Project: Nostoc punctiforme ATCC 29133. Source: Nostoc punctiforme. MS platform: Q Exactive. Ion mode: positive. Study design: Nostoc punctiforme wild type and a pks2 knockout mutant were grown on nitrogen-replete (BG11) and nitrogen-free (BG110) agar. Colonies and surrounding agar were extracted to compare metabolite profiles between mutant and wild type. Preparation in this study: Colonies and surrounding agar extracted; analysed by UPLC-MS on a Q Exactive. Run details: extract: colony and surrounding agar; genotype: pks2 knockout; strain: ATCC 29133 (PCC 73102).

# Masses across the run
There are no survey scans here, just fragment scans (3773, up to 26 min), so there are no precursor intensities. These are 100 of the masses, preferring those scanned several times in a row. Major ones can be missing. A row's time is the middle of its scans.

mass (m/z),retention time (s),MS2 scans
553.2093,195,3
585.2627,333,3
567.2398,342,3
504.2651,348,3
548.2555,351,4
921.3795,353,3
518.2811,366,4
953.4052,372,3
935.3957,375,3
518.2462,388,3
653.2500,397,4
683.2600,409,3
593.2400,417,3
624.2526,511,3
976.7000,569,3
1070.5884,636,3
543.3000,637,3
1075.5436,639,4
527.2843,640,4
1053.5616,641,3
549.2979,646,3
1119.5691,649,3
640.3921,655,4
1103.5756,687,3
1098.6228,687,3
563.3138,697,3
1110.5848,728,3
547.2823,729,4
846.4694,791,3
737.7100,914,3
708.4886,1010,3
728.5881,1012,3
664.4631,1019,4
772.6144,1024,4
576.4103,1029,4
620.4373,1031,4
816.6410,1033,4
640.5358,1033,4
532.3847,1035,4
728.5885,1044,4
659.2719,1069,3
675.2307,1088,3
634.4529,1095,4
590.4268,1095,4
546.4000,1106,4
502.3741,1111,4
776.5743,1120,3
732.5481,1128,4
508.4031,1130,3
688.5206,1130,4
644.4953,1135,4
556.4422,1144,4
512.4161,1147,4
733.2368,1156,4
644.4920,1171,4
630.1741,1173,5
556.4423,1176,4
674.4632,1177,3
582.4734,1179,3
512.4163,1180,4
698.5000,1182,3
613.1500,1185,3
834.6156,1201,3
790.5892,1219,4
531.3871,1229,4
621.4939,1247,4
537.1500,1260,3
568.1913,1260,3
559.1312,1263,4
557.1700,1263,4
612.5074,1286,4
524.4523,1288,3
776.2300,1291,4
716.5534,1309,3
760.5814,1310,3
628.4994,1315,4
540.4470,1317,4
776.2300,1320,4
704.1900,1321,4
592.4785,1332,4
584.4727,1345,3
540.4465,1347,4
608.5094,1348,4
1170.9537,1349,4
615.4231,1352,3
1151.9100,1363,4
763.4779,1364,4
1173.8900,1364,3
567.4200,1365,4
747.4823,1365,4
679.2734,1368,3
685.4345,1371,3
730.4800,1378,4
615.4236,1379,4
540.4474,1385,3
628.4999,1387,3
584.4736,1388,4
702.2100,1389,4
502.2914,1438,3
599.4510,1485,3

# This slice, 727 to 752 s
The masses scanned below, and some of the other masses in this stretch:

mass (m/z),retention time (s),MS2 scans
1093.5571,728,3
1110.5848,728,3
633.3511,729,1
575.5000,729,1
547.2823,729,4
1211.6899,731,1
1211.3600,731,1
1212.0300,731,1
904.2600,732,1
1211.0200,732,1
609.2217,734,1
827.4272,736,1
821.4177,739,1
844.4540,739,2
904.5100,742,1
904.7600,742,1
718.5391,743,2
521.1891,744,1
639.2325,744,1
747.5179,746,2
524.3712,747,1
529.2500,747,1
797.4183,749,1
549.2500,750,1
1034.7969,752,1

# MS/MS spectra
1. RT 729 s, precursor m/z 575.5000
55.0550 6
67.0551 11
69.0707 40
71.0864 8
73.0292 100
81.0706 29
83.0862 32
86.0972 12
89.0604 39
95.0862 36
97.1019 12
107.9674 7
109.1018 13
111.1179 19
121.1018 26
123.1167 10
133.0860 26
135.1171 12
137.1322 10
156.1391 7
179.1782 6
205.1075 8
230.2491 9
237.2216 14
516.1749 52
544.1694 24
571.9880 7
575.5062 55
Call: By mass alone: 135.1171 C10H15+, 121.1018 C9H13+, 111.1179 C8H15+, 109.1018 C8H13+, 97.1019 C7H13+, 95.0862 C7H11+, 89.0604 C4H9O2+, 86.0972 C5H12N+, 83.0862 C6H11+, 81.0706 C6H9+, 73.0292 C3H5O2+, 71.0864 C5H11+, 69.0707 C5H9+, 67.0551 C5H7+, 55.0550 C4H7+.

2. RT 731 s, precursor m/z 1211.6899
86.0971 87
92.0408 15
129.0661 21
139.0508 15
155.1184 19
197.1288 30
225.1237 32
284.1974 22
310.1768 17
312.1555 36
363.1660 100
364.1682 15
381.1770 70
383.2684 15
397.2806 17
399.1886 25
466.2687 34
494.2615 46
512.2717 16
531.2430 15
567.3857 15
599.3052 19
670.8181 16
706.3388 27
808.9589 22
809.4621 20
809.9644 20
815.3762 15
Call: By mass alone: 129.0661 C5H9N2O2+, 86.0971 C5H12N+.

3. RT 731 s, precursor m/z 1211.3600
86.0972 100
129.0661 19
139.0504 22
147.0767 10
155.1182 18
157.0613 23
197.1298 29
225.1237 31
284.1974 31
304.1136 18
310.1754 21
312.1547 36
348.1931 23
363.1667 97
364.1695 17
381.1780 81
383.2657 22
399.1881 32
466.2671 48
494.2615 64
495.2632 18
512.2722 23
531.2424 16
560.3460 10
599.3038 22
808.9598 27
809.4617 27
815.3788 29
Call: By mass alone: 157.0613 C6H9N2O3+, 147.0767 C5H11N2O3+, 139.0504 C6H7N2O2+, 129.0661 C5H9N2O2+, 86.0972 C5H12N+.

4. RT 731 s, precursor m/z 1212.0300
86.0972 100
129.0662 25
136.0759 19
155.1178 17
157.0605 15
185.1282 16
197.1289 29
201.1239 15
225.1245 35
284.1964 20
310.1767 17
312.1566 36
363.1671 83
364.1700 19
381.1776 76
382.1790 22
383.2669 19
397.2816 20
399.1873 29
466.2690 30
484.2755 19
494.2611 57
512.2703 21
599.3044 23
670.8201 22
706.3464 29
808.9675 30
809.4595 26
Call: By mass alone: 129.0662 C5H9N2O2+, 86.0972 C5H12N+.

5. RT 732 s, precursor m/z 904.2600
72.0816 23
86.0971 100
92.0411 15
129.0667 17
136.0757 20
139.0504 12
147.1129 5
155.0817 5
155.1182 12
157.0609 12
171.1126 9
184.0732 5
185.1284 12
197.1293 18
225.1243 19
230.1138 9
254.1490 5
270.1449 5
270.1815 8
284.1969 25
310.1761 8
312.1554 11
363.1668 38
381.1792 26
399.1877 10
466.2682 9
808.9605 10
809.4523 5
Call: By mass alone: 157.0609 C6H9N2O3+, 147.1129 C6H15N2O2+, 139.0504 C6H7N2O2+, 86.0971 C5H12N+, 72.0816 C4H10N+.

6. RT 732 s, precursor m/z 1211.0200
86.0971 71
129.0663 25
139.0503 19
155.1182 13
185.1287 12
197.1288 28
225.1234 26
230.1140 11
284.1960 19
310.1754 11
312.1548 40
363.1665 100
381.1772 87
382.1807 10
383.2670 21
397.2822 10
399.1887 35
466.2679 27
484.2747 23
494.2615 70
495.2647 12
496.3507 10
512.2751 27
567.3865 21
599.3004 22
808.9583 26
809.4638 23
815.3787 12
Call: By mass alone: 139.0503 C6H7N2O2+, 129.0663 C5H9N2O2+, 86.0971 C5H12N+.

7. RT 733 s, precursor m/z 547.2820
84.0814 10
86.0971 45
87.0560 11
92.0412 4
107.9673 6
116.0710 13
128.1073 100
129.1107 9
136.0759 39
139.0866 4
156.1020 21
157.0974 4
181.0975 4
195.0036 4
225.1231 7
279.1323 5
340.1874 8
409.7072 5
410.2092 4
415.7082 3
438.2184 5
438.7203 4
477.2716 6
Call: By mass alone: 116.0710 C5H10NO2+, 87.0560 C3H7N2O+, 86.0971 C5H12N+, 84.0814 C5H10N+.

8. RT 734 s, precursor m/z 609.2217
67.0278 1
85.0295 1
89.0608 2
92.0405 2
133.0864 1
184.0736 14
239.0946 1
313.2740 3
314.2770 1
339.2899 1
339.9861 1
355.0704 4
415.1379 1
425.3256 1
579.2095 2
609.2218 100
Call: By mass alone: 89.0608 C4H9O2+, 85.0295 C4H5O2+.

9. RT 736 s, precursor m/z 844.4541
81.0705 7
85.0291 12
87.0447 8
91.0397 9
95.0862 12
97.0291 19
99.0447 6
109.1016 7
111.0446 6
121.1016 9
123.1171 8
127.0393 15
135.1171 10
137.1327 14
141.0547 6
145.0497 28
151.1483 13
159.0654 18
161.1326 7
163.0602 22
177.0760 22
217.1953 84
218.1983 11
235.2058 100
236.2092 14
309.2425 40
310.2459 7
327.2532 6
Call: By mass alone: 151.1483 C11H19+, 137.1327 C10H17+, 135.1171 C10H15+, 123.1171 C9H15+, 121.1016 C9H13+, 109.1016 C8H13+, 95.0862 C7H11+, 91.0397 C3H7O3+, 87.0447 C4H7O2+, 85.0291 C4H5O2+, 81.0705 C6H9+.

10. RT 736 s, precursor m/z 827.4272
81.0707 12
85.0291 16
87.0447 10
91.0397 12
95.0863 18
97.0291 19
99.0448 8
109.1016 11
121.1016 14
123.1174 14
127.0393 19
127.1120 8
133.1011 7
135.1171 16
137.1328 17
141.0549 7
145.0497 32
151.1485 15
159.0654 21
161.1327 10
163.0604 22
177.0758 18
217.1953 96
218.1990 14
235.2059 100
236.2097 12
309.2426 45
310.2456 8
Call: By mass alone: 161.1327 C12H17+, 151.1485 C11H19+, 137.1328 C10H17+, 135.1171 C10H15+, 123.1174 C9H15+, 121.1016 C9H13+, 109.1016 C8H13+, 95.0863 C7H11+, 91.0397 C3H7O3+, 87.0447 C4H7O2+, 85.0291 C4H5O2+, 81.0707 C6H9+.

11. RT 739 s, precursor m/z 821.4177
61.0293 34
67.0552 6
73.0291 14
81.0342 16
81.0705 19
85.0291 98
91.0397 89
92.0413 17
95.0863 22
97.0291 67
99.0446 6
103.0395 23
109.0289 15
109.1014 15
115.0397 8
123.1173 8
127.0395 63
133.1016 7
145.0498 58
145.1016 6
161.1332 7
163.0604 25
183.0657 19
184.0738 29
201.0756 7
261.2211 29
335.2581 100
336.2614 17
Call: Ion formula probably C39H65O18+. (p = 0.56).
Peak formulas, by exact mass:
- m/z 335.2581 C21H35O3+
- m/z 261.2211 C18H29O+
- m/z 201.0756 C9H13O5+
- m/z 183.0657 C9H11O4+
- m/z 163.0604 C6H11O5+
- m/z 161.1332 C12H17+
- m/z 145.1016 C11H13+
- m/z 145.0498 C6H9O4+
- m/z 133.1016 C10H13+
- m/z 127.0395 C6H7O3+
- m/z 123.1173 C9H15+
- m/z 115.0397 C5H7O3+
- m/z 109.1014 C8H13+
- m/z 109.0289 C6H5O2+
- m/z 103.0395 C4H7O3+
- m/z 99.0446 C5H7O2+
- m/z 97.0291 C5H5O2+
- m/z 95.0863 C7H11+
- m/z 91.0397 C3H7O3+
- m/z 85.0291 C4H5O2+
- m/z 81.0705 C6H9+
- m/z 81.0342 C5H5O+
- m/z 73.0291 C3H5O2+
- m/z 67.0552 C5H7+
- m/z 61.0293 C2H5O2+

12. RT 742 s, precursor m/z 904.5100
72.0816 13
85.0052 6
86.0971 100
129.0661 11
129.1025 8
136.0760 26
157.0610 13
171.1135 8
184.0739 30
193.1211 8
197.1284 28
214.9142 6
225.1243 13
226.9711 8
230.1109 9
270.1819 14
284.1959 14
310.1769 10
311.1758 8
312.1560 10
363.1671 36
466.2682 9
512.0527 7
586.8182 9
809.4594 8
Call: By mass alone: 157.0610 C6H9N2O3+, 129.0661 C5H9N2O2+, 86.0971 C5H12N+, 72.0816 C4H10N+.

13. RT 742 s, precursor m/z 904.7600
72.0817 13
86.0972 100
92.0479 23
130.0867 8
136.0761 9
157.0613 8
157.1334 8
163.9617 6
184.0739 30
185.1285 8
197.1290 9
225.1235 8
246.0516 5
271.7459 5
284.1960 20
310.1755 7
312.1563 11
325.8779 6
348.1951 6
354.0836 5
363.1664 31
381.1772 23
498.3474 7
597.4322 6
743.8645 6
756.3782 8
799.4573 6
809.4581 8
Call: By mass alone: 157.0613 C6H9N2O3+, 86.0972 C5H12N+, 72.0817 C4H10N+.

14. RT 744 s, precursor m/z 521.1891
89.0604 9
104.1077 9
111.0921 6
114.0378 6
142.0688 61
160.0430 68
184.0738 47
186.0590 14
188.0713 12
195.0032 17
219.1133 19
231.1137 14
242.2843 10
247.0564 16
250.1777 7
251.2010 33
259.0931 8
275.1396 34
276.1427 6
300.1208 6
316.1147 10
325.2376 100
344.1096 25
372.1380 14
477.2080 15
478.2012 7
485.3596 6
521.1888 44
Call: By mass alone: 111.0921 C6H11N2+, 104.1077 C5H14NO+, 89.0604 C4H9O2+.

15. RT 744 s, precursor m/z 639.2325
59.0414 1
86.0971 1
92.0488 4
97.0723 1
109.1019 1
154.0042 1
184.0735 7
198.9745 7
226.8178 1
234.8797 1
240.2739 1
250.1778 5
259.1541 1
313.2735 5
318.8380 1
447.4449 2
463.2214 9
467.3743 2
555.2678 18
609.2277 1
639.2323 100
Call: Level 4: C34H36F2N2O6S | [M+H]+.
Peak formulas, by exact mass:
- m/z 639.2323 C34H37F2N2O6S+ precursor
- m/z 609.2277 C33H35F2N2O5S+
- m/z 109.1019 C8H13+
- m/z 92.0488 C6H6N+
- m/z 86.0971 C5H12N+

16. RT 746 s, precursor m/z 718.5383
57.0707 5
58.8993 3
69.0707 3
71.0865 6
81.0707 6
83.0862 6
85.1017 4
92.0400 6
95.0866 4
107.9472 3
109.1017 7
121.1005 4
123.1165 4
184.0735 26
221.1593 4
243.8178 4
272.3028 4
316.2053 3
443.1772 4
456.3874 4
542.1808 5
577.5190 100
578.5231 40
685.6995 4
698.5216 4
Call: Ion formula C39H77NO8P+; adduct and structure open. (p = 1.00). Class: Glycerophospholipids.
Peak formulas, by exact mass:
- m/z 577.5190 C37H69O4+
- m/z 184.0735 C5H15NO4P+
- m/z 109.1017 C8H13+
- m/z 85.1017 C6H13+
- m/z 83.0862 C6H11+
- m/z 81.0707 C6H9+
- m/z 71.0865 C5H11+
- m/z 57.0707 C4H9+

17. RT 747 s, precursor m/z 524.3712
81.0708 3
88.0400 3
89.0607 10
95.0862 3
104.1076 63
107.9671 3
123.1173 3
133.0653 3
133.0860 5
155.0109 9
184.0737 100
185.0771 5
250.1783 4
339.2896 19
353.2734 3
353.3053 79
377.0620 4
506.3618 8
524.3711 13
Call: Fragments are those of a lysophosphatidylcholine. Mass fits LPC 18:0, C26H54NO7P, as [M+H]+.
Peak formulas, by exact mass:
- m/z 524.3711 C26H55NO7P+ precursor
- m/z 506.3618 C26H53NO6P+
- m/z 353.3053 C22H41O3+
- m/z 339.2896 C21H39O3+
- m/z 184.0737 C5H15NO4P+
- m/z 155.0109 C3H8O5P+
- m/z 104.1076 C5H14NO+

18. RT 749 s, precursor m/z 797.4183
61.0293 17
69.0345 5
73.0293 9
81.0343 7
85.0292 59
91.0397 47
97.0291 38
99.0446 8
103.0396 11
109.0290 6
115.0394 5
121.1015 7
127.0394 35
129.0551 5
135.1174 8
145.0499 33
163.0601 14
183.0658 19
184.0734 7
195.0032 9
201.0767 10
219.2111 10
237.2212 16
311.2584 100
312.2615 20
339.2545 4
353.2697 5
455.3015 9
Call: By mass alone: 135.1174 C10H15+, 121.1015 C9H13+, 115.0394 C5H7O3+, 103.0396 C4H7O3+, 91.0397 C3H7O3+, 85.0292 C4H5O2+, 81.0343 C5H5O+, 73.0293 C3H5O2+, 61.0293 C2H5O2+.

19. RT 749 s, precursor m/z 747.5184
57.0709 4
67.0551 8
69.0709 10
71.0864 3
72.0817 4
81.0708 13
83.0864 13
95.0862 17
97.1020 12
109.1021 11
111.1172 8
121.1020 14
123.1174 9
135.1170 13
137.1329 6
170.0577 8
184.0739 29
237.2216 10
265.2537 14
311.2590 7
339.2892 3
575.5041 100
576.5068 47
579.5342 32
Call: Ion C40H76O10P+, likely [M+H]+ of C40H75O10P; structure open. (p = 0.96). Class: Glycerophospholipids.
Peak formulas, by exact mass:
- m/z 579.5342 C37H71O4+
- m/z 575.5041 C37H67O4+
- m/z 311.2590 C19H35O3+
- m/z 265.2537 C18H33O+
- m/z 237.2216 C16H29O+
- m/z 137.1329 C10H17+
- m/z 135.1170 C10H15+
- m/z 123.1174 C9H15+
- m/z 121.1020 C9H13+
- m/z 111.1172 C8H15+
- m/z 109.1021 C8H13+
- m/z 97.1020 C7H13+
- m/z 95.0862 C7H11+
- m/z 83.0864 C6H11+
- m/z 81.0708 C6H9+
- m/z 69.0709 C5H9+
- m/z 67.0551 C5H7+

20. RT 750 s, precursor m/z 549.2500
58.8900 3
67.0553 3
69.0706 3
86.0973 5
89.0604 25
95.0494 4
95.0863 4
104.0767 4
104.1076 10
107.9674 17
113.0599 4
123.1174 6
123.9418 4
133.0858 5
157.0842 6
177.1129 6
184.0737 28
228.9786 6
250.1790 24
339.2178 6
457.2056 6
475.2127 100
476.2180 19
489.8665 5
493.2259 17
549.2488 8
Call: By mass alone: 123.1174 C9H15+, 104.1076 C5H14NO+, 89.0604 C4H9O2+, 86.0973 C5H12N+.

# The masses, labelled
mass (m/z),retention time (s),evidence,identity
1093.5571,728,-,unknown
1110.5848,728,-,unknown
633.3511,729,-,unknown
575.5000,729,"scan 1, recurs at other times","unknown (perhaps background, or a peak's tail)"
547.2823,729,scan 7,unknown
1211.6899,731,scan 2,unknown
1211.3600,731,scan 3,unknown
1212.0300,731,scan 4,unknown
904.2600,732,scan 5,unknown
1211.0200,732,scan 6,unknown
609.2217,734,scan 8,unknown
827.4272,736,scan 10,unknown
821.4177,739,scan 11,tentatively C39H65O18+
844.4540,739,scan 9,unknown
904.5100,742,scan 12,unknown
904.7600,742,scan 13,unknown
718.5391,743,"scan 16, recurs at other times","C39H77NO8P+ (perhaps background, or a peak's tail)"
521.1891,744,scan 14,unknown
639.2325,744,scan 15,probably C34H36F2N2O6S [M+H]+
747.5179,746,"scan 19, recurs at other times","probably C40H75O10P [M+H]+ (perhaps background, or a peak's tail)"
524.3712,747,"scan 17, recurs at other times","LPC 18:0, C26H54NO7P [M+H]+ (perhaps background, or a peak's tail)"
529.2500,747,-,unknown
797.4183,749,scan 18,unknown
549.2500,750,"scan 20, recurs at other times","unknown (perhaps background, or a peak's tail)"
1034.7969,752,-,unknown